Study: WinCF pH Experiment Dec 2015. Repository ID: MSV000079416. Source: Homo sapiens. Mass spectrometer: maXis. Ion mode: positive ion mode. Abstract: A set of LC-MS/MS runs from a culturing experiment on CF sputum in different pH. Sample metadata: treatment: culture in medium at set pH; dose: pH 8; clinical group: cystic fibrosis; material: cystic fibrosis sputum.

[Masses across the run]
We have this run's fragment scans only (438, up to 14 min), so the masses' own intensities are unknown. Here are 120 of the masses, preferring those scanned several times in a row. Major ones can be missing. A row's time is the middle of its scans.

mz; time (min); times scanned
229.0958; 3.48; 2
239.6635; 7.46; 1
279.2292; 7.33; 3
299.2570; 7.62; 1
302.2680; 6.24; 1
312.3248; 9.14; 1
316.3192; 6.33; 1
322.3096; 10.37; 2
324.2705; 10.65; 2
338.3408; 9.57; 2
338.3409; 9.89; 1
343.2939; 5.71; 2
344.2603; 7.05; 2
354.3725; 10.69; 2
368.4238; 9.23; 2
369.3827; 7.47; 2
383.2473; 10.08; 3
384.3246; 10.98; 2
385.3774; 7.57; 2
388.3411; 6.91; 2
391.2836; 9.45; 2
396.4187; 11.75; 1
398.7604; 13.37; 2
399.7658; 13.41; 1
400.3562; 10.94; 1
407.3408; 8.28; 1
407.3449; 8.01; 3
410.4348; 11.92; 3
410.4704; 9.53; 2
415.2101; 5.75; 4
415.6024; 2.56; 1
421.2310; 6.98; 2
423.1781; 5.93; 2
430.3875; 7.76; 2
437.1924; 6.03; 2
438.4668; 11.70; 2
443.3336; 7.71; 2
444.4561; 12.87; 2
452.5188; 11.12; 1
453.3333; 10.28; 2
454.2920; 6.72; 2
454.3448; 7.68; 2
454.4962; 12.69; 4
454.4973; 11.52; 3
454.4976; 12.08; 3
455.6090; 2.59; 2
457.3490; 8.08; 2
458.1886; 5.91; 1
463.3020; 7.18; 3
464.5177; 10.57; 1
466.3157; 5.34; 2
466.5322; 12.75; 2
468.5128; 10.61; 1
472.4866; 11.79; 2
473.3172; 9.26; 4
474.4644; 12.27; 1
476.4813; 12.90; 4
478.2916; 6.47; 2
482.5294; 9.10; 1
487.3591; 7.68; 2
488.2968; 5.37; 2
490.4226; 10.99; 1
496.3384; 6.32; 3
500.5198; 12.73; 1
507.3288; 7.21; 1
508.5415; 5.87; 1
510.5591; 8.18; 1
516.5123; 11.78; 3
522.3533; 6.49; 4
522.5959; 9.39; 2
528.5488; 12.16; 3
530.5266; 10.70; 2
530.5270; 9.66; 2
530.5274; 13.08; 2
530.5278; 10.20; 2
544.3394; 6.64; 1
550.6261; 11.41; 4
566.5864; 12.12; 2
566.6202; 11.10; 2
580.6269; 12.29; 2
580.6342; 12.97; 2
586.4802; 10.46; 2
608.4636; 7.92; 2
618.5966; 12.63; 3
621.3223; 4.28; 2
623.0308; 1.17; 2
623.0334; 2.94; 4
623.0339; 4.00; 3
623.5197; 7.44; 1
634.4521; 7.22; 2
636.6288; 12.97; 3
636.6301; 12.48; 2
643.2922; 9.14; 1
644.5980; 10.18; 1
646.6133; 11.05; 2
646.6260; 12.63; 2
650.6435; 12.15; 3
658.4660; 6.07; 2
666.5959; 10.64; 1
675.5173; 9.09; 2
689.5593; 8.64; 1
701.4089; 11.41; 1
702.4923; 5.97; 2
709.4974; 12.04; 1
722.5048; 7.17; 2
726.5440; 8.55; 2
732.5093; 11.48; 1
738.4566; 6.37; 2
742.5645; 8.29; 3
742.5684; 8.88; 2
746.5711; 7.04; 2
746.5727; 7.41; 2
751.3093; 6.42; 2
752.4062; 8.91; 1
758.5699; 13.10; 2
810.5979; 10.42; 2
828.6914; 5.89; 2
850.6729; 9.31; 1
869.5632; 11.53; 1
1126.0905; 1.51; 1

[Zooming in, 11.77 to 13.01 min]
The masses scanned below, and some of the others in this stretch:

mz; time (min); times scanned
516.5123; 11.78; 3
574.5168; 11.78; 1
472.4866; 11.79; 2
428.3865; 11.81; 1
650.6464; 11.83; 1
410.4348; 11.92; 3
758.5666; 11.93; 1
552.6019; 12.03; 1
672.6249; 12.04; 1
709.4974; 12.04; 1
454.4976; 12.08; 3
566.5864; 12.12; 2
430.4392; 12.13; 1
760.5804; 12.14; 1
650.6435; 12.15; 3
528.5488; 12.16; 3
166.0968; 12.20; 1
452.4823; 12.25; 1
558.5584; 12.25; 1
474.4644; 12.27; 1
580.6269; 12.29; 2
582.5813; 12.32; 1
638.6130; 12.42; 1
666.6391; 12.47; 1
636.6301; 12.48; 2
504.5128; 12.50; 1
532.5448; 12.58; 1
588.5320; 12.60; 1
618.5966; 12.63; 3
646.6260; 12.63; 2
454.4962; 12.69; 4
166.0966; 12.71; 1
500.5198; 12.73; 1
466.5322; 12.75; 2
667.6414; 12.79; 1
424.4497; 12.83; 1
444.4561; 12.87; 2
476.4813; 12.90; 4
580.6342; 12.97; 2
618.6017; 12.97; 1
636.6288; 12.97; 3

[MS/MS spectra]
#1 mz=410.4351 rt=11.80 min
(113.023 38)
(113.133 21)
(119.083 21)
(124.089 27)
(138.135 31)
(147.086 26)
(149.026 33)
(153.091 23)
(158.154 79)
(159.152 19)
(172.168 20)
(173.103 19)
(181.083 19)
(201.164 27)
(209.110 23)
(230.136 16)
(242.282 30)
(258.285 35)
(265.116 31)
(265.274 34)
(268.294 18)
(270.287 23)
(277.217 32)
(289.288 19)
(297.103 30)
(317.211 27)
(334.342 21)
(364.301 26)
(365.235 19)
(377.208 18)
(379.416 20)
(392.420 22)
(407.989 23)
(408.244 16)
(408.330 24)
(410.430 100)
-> Small ions: 158.154 C9H20NO+, 153.091 C9H13O2+, 113.133 C8H17+, 113.023 C5H5O3+. No confident formula. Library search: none.

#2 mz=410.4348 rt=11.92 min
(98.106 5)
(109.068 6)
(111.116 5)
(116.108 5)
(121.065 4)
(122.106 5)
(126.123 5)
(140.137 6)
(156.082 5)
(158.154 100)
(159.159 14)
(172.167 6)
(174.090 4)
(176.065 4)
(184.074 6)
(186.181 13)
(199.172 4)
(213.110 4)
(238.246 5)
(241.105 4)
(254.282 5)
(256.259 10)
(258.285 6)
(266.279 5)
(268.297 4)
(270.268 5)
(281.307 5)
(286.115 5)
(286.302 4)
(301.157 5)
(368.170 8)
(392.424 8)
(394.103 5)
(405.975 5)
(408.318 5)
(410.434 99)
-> Tentative composition C27H56NO+. This scan alone may not settle the call. Estimated probability 0.88.
Annotated peaks: 410.434 C27H56NO+ precursor; 392.424 C27H54N+ (H2O lost); 268.297 C18H38N+ (C9H18O lost); 254.282 C17H36N+ (C10H20O lost); 158.154 C9H20NO+; 111.116 C8H15+

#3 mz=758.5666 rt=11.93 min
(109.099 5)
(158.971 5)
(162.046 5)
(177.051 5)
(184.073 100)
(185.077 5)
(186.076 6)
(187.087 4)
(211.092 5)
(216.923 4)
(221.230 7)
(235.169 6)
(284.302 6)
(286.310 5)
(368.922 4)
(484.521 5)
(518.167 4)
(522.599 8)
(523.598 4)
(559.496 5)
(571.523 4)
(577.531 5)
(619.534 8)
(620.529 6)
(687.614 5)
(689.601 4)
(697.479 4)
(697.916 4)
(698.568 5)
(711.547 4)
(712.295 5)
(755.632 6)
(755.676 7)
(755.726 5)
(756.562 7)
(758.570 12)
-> Lipid: PC 34:2 (C42H80NO8P, [M+H]+). Only the total of carbons and double bonds is known.
Annotated peaks: 522.599 C36H76N+; 286.310 C18H40NO+; 235.169 C15H23O2+

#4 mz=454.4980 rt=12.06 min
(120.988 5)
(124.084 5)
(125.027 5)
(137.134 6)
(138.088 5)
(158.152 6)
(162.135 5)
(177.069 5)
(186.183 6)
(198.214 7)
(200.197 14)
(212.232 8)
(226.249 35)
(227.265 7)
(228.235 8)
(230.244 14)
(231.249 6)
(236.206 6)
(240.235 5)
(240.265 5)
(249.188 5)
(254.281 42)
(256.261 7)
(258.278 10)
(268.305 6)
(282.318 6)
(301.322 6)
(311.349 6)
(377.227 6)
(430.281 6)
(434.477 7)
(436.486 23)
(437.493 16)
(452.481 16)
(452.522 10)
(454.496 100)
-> Tentative composition C30H64NO+. This scan alone may not settle the call.

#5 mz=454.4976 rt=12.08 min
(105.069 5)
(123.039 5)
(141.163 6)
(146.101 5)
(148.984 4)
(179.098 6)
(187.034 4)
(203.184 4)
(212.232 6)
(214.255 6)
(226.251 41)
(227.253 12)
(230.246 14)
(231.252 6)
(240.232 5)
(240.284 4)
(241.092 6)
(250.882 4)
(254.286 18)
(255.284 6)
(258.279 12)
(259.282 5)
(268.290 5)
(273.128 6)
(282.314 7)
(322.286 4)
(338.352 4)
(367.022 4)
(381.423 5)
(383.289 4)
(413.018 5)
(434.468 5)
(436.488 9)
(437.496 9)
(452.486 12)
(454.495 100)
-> Ion formula C30H64NO+; adduct and structure open. This scan alone may not settle the call.

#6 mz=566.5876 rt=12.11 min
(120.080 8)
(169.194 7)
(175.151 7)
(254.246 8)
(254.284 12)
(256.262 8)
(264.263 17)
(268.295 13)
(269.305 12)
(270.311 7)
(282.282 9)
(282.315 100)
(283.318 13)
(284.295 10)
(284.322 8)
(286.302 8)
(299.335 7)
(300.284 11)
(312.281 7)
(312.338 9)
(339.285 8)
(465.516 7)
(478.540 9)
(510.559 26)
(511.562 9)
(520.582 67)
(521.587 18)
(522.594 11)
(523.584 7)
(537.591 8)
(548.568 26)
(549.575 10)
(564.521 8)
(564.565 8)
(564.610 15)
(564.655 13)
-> Ion formula C37H76NO2+; adduct and structure open. This scan alone may not settle the call. Estimated probability 0.91.
Annotated peaks: 522.594 C36H76N+ (CO2 lost); 520.582 C36H74N+ (CH2O2 lost); 510.559 C34H72NO+ (C3H4O lost); 284.295 C18H38NO+; 282.315 C19H40N+; 256.262 C16H34NO+; 254.284 C17H36N+; 254.246 C16H32NO+; 169.194 C12H25+

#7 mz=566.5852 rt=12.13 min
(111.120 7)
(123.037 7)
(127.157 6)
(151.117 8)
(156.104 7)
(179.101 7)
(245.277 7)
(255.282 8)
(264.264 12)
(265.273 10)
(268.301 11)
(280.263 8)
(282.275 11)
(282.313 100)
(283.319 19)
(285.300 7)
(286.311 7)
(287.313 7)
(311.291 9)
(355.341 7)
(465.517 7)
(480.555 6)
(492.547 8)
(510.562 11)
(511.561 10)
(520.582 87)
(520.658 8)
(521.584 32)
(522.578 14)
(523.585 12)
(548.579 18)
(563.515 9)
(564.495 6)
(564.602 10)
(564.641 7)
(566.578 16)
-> Tentative composition C37H76NO2+. Estimated probability 0.83.
Annotated peaks: 566.578 C37H76NO2+ precursor; 520.582 C36H74N+ (CH2O2 lost); 510.562 C34H72NO+ (C3H4O lost); 492.547 C34H70N+ (C3H6O2 lost); 311.291 C20H39O2+; 286.311 C18H40NO+; 282.313 C19H40N+; 280.263 C18H34NO+

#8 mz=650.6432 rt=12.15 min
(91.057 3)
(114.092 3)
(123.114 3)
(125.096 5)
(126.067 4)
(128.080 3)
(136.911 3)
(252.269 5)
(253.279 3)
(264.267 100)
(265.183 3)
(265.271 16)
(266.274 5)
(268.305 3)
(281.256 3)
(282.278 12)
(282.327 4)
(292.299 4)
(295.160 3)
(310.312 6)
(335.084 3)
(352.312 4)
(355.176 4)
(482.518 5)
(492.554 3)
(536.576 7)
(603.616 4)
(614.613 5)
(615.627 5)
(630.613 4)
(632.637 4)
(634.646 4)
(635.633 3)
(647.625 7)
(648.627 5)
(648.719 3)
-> The fragments point to ceramide: Cer 18:1;O2/24:0, C42H83NO3, [M+H]+.
Annotated peaks: 536.576 C36H74NO+ (C6H10O2 lost); 292.299 C20H38N+; 282.278 C18H36NO+; 264.267 C18H34N+; 252.269 C17H34N+; 125.096 C8H13O+

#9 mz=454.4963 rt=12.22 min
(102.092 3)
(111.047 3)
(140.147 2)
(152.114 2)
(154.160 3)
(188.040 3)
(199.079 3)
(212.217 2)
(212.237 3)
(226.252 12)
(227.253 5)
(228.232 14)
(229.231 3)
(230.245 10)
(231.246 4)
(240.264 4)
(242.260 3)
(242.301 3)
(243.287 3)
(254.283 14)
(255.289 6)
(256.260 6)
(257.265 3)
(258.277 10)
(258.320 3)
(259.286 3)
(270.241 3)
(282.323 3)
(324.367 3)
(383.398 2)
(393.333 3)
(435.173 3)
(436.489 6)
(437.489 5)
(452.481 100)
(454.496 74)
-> C30H64NO+; most likely C30H63NO as [M+H]+. No structure assigned.

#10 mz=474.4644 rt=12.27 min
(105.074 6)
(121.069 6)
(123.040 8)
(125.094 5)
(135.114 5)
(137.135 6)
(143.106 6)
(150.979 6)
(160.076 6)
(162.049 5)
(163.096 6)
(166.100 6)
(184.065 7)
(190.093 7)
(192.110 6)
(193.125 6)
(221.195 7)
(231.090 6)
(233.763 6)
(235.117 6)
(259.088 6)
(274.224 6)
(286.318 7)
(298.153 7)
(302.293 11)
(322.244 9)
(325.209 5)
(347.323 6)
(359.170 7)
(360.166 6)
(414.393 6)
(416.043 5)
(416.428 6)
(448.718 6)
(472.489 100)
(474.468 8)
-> Tentative composition C30H61NNaO+. This ion alone may not settle the call. Much of the strong signal is not assigned to this ion.

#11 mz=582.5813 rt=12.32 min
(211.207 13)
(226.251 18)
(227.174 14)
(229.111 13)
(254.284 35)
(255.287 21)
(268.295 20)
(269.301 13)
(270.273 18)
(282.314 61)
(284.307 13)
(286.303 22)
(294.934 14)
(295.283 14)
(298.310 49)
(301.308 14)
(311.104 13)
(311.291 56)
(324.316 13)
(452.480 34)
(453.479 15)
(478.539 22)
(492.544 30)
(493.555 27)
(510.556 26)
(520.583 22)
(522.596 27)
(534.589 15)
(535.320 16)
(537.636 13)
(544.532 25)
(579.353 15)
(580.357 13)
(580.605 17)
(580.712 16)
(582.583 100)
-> Tentative formulas, best first: C37H76NO3+ 0.48. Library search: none.

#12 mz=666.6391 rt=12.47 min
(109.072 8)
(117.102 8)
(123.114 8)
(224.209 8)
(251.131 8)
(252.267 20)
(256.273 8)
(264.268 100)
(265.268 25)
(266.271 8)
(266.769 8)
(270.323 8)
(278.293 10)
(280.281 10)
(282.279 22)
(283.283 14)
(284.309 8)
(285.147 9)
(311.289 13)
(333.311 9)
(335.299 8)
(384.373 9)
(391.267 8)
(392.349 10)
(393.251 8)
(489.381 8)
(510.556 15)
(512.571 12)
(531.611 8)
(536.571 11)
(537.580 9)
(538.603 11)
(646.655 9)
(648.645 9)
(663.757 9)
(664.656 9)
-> Tentatively the lipid Cer 42:1;O3 (C42H83NO4, [M+H]+). Estimated probability 0.58.
Annotated peaks: 536.571 C36H74NO+ (C6H10O3 lost); 510.556 C34H72NO+ (C8H12O3 lost); 282.279 C18H36NO+; 264.268 C18H34N+; 252.267 C17H34N+

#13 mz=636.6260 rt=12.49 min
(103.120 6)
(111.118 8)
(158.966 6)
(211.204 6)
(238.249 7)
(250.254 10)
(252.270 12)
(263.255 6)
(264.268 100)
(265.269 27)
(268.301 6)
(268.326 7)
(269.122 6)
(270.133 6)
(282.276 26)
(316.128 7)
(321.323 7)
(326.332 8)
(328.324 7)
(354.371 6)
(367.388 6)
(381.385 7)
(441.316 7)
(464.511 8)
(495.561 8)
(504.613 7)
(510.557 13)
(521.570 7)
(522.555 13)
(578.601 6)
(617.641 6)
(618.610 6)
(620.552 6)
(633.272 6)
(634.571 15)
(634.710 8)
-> Lipid: Cer 18:1;O2/23:0 (C41H81NO3, [M+H]+).
Annotated peaks: 522.555 C35H72NO+ (C6H10O2 lost); 510.557 C34H72NO+ (C7H10O2 lost); 354.371 C23H48NO+; 264.268 C18H34N+; 211.204 C14H27O+

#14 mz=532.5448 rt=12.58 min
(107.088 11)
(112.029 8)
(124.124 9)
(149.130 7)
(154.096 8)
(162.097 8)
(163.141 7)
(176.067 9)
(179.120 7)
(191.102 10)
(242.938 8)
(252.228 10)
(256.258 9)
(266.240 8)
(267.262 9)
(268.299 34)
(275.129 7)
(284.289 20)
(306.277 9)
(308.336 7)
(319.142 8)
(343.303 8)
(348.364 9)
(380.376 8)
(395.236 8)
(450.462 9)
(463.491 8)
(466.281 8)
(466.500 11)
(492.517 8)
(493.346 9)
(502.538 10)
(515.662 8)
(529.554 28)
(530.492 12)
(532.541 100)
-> Neutral losses: CH2O to 502.538. Small ions: 154.096 C7H12N3O+. No confident formula. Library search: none.

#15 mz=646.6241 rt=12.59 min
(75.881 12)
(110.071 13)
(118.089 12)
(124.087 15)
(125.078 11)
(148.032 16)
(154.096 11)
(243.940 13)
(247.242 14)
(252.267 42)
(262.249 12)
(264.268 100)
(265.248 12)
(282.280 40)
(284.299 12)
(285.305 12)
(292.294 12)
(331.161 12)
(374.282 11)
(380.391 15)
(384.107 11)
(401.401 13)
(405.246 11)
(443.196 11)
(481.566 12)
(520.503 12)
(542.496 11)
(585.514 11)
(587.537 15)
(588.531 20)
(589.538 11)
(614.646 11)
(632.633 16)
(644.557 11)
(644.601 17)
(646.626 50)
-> Small ions: 154.096 C7H12N3O+. No confident formula. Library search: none.

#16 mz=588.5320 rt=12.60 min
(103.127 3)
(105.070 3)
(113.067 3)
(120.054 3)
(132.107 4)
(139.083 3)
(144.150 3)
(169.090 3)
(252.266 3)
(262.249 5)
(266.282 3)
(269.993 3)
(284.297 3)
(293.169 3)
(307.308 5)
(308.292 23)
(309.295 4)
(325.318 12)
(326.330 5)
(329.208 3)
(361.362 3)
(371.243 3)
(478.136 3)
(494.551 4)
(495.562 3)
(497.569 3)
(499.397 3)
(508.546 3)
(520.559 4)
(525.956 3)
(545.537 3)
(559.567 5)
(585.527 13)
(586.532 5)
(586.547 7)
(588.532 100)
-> Tentative composition C38H70NO3+.

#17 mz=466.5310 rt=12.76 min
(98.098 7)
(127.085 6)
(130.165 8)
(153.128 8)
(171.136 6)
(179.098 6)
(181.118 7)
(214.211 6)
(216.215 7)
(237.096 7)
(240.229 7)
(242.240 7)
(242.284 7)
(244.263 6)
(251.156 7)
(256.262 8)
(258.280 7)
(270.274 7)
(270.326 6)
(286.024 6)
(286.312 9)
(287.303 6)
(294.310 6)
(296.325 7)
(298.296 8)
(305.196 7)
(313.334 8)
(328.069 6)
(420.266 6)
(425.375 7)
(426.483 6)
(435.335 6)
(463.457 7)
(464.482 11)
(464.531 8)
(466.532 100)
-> Tentative composition C32H68N+.

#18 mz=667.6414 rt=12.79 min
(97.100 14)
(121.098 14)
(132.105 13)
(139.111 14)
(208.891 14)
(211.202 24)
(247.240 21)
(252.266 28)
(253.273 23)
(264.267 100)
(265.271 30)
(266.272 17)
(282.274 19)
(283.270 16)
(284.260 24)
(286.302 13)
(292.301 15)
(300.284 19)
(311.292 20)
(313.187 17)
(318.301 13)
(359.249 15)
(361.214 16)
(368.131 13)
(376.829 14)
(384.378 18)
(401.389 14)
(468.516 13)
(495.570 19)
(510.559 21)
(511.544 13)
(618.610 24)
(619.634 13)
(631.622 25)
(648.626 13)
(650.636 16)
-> Neutral losses: 2 H2O to 631.622. Small ions: 97.100 C7H13+. Tentative formulas, best first: C45H83N2O+ 0.36. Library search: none.

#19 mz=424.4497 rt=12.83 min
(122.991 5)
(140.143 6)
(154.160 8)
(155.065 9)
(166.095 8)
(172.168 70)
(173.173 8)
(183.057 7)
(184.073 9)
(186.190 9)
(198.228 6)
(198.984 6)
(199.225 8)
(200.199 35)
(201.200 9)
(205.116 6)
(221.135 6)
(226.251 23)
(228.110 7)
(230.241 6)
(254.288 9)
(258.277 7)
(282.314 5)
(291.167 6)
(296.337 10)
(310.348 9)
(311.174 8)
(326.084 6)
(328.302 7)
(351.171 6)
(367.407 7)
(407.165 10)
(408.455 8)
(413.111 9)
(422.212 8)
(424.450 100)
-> Tentative composition C28H58NO+.

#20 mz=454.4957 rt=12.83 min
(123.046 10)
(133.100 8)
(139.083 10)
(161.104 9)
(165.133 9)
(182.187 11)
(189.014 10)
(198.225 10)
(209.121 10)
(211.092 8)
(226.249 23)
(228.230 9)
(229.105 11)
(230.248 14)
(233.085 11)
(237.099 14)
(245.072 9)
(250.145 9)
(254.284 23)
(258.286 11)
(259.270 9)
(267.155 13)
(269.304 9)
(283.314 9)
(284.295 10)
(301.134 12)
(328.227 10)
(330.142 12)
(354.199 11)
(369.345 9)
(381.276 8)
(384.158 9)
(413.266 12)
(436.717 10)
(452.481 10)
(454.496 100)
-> Tentative composition C30H64NO+. This scan alone may not settle the call.

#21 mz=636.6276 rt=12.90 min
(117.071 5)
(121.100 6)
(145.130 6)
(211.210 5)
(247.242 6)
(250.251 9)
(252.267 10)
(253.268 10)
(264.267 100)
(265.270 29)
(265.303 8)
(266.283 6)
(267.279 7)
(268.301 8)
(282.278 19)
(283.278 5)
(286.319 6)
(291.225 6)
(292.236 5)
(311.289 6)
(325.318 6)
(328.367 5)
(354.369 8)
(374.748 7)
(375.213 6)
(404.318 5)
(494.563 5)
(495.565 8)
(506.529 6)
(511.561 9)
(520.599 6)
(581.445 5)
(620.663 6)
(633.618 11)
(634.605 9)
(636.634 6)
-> Lipid: Cer 18:1;O2/23:0 (C41H81NO3, [M+H]+). Double-bond positions are not determined.
Annotated peaks: 506.529 C34H68NO+ (C7H14O2 lost); 494.563 C34H72N+ (C7H10O3 lost); 282.278 C18H36NO+; 266.283 C18H36N+; 264.267 C18H34N+; 252.267 C17H34N+; 250.251 C17H32N+; 247.242 C18H31+; 121.100 C9H13+

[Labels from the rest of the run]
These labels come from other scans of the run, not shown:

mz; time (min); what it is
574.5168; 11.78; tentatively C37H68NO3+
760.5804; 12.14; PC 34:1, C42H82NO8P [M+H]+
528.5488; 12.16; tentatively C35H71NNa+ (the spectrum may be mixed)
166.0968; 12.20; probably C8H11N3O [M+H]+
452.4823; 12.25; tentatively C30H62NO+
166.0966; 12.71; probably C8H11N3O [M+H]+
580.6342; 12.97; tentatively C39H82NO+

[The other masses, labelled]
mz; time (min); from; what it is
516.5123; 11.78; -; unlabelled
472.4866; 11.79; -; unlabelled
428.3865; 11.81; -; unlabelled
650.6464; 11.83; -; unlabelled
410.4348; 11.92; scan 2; tentatively C27H56NO+
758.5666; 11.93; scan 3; PC 34:2, C42H80NO8P [M+H]+
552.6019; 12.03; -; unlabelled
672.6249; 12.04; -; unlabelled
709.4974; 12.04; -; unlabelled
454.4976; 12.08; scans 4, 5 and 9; probably C30H63NO [M+H]+
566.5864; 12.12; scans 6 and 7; probably C37H76NO2+
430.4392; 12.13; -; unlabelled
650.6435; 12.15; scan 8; Cer 18:1;O2/24:0, C42H83NO3 [M+H]+
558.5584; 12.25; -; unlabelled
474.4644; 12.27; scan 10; tentatively C30H61NNaO+ (the spectrum may be mixed)
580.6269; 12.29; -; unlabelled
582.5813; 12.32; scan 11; unlabelled
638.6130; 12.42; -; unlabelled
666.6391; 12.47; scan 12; tentatively Cer 42:1;O3, C42H83NO4 [M+H]+
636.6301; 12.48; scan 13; Cer 18:1;O2/23:0, C41H81NO3 [M+H]+
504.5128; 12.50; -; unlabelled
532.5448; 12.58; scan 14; unlabelled
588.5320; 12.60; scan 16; tentatively C38H70NO3+
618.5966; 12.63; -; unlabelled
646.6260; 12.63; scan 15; unlabelled
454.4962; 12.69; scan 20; tentatively C30H64NO+
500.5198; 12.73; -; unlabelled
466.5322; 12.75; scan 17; tentatively C32H68N+
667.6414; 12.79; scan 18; unlabelled
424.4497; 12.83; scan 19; tentatively C28H58NO+
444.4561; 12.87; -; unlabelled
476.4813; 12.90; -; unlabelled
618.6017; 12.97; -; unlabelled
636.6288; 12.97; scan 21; Cer 18:1;O2/23:0, C41H81NO3 [M+H]+